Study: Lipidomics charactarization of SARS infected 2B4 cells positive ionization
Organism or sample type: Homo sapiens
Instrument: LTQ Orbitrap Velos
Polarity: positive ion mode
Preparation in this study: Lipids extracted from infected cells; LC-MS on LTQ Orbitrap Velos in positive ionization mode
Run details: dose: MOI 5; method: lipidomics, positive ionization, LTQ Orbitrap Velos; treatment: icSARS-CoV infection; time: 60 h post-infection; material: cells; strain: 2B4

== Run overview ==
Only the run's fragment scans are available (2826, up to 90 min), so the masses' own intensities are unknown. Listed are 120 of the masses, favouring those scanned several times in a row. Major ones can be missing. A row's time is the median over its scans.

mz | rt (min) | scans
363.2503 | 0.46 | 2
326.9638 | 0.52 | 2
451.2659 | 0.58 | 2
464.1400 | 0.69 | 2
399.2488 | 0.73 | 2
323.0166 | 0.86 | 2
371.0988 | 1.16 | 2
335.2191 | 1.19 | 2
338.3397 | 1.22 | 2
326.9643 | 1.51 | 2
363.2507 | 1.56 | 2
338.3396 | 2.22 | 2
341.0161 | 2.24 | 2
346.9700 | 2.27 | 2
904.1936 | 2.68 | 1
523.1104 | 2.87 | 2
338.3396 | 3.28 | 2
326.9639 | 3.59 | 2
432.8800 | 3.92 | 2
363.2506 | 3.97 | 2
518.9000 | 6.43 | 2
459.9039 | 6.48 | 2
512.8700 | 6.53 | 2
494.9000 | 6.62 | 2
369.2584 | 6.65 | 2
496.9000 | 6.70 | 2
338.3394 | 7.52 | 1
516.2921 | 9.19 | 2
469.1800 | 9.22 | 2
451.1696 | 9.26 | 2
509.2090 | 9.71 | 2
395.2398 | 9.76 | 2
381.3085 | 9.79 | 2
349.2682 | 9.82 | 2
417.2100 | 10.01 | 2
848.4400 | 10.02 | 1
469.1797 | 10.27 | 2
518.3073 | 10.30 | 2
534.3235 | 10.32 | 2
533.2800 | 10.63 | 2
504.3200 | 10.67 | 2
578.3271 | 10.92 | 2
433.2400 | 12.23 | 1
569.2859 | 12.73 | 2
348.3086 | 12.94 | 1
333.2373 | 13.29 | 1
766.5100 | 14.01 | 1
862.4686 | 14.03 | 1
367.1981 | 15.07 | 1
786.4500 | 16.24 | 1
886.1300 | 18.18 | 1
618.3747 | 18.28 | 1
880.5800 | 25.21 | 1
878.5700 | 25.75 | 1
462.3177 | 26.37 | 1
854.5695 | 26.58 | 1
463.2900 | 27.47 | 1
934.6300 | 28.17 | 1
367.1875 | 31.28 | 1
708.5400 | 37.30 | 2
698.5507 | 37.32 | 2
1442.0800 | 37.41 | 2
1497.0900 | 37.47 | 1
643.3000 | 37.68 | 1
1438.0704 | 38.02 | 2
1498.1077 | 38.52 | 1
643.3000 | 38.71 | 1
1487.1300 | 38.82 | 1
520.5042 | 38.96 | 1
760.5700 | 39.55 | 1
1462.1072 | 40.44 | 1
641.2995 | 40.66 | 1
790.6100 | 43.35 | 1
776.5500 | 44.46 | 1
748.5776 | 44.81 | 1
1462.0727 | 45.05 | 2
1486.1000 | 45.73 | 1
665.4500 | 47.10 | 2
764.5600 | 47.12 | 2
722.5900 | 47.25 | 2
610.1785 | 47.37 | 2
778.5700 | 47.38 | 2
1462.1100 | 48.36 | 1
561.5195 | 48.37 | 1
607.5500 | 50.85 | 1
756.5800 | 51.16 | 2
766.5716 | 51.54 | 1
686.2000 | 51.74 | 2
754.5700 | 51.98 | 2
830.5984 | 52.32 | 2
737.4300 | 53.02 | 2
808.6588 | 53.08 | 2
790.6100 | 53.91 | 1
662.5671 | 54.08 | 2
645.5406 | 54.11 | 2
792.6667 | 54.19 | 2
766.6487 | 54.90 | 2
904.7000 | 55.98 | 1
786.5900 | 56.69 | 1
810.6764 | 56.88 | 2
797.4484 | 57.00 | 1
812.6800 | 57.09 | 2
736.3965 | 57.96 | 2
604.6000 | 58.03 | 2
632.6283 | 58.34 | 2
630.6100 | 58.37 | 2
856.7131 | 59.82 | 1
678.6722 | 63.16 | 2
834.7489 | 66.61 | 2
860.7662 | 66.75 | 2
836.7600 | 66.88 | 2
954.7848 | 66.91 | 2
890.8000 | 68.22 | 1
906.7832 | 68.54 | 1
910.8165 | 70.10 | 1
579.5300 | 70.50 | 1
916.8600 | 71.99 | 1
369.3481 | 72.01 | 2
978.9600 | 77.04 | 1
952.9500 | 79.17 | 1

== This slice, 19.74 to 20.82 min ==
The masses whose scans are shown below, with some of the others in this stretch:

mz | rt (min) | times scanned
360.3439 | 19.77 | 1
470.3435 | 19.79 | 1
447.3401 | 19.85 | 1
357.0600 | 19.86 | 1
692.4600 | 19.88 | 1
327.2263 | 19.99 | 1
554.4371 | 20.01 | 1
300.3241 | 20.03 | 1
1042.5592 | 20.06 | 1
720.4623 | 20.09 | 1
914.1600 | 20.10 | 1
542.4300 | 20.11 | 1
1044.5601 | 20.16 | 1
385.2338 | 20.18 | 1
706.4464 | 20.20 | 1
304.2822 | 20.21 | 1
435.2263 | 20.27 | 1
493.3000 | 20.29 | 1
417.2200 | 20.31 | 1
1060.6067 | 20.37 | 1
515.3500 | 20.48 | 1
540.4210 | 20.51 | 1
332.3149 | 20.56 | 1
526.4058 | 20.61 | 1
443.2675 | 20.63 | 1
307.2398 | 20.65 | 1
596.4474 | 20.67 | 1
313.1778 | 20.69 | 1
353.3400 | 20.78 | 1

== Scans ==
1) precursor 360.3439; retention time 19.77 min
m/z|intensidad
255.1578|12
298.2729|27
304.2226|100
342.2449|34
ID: Tentative composition C21H46NO3+. This scan alone may not settle the call.

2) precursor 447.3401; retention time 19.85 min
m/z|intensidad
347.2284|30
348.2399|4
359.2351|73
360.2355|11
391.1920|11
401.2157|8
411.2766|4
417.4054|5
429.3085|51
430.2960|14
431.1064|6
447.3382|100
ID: Tentative composition C26H48NaO4+. This scan alone may not settle the call. Some main peaks are unassigned, so the spectrum may be mixed.

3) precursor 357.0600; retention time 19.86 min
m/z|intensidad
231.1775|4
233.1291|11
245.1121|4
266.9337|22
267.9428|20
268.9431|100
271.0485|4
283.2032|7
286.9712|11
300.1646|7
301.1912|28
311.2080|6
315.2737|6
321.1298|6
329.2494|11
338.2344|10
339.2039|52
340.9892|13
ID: Reads as inorganic or metal-containing ion. This scan alone may not settle the call.

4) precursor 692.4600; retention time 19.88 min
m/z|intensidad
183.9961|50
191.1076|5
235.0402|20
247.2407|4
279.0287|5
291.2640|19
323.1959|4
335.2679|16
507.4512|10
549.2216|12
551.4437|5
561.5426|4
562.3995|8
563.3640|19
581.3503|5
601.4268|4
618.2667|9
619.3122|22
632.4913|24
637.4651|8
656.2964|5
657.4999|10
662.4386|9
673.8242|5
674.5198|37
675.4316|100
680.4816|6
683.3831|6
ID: Likely formula C41H61N3O6 ([M+H]+, ion C41H62N3O6+). This scan alone may not settle the call.
Fragment ions: 191.1076 C12H15O2+; 247.2407 C18H31+; 335.2679 C20H35N2O2+; 563.3640 C38H47N2O2+; 581.3503 C34H49N2O6+; 675.4316 C41H59N2O6+ (loss of NH3)

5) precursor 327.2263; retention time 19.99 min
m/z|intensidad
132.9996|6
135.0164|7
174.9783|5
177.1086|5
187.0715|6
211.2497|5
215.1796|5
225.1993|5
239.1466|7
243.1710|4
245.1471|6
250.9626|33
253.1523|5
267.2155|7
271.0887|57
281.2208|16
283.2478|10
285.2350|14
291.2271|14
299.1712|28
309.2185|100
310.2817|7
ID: Losses from the precursor: H2O to 309.2185, CH2O2 to 281.2208.

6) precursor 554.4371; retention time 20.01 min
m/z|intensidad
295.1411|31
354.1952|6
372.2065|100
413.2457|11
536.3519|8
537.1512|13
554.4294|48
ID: Tentative composition C32H60NO6+. This scan alone may not settle the call. Some main peaks are unassigned, so the spectrum may be mixed.

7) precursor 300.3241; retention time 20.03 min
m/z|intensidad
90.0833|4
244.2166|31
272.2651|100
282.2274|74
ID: Tentative composition C19H42NO+. This scan alone may not settle the call.

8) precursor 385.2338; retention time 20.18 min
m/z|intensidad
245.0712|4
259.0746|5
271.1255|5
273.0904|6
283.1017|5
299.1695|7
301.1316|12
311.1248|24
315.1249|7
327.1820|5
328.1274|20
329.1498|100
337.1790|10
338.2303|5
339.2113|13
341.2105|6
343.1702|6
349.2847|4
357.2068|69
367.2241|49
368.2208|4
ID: Tentative composition C24H33O4+. This scan alone may not settle the call. Some main peaks are unassigned, so the spectrum may be mixed.

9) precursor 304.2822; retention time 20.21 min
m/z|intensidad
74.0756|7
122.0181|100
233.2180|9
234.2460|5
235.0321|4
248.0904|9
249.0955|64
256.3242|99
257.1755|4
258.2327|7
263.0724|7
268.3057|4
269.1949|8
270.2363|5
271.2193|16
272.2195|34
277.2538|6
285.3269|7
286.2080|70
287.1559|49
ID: Tentative composition C17H38NO3+. This scan alone may not settle the call. Some main peaks are unassigned, so the spectrum may be mixed.

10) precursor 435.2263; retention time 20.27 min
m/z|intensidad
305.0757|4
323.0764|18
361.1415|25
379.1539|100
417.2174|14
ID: Tentative formulas, best first: C26H31N2O4+, score 0.60. Top candidate: [M+H]+ of C26H30N2O4. Under C26H31N2O4+: assigned ions: 417.2174 C26H29N2O3+, 361.1415 C23H21O4+. Losses from the precursor: H2O to 417.2174.

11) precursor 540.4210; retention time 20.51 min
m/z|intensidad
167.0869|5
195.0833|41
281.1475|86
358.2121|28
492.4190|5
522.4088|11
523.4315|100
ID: Tentative composition C31H58NO6+. This scan alone may not settle the call. Some main peaks are unassigned, so the spectrum may be mixed.

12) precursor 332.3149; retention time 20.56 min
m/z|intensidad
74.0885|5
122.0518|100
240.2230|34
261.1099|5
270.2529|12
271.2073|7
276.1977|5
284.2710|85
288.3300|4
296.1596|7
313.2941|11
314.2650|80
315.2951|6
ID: Tentative composition C19H42NO3+. This scan alone may not settle the call.

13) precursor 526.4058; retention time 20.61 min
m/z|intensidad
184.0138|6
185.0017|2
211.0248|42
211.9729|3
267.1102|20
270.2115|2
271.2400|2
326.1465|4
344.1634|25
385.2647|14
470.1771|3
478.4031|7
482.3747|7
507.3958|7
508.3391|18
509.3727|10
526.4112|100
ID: Tentative composition C30H56NO6+. This scan alone may not settle the call.

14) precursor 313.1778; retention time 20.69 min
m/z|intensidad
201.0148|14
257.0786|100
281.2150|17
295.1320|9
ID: Tentative composition C20H25O3+. This scan alone may not settle the call. Some main peaks are unassigned, so the spectrum may be mixed.

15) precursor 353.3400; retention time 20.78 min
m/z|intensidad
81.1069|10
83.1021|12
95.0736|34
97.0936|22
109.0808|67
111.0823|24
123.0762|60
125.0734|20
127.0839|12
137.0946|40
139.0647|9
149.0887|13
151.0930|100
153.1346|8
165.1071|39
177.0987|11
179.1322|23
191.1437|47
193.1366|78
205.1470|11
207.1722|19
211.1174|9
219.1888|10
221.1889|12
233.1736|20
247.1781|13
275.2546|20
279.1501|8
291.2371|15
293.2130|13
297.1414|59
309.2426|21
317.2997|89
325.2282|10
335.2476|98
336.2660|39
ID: Tentative composition C23H45O2+. This scan alone may not settle the call. Some main peaks are unassigned, so the spectrum may be mixed.

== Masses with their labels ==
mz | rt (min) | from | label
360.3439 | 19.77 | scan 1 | tentatively C21H46NO3+
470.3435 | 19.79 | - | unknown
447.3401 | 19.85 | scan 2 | tentatively C26H48NaO4+ (the spectrum may be mixed)
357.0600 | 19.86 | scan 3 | probably an inorganic or metal-containing ion
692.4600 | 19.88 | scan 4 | probably C41H61N3O6 [M+H]+
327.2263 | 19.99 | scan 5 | unknown
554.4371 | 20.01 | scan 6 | tentatively C32H60NO6+ (the spectrum may be mixed)
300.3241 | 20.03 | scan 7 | tentatively C19H42NO+
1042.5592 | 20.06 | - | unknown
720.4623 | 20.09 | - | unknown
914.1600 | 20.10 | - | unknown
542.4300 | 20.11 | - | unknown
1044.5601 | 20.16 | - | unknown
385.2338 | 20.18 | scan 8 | tentatively C24H33O4+ (the spectrum may be mixed)
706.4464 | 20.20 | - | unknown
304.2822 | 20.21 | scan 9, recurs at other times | tentatively C17H38NO3+ (the spectrum may be mixed) (perhaps background, or a peak's tail)
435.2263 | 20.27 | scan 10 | unknown
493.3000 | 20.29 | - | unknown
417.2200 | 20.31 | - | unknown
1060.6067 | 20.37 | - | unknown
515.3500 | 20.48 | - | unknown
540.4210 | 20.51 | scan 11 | tentatively C31H58NO6+ (the spectrum may be mixed)
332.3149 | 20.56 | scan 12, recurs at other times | tentatively C19H42NO3+ (perhaps background, or a peak's tail)
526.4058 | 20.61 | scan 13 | tentatively C30H56NO6+
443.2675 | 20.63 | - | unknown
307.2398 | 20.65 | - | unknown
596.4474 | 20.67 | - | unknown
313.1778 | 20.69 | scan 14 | tentatively C20H25O3+ (the spectrum may be mixed)
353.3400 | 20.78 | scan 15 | tentatively C23H45O2+ (the spectrum may be mixed)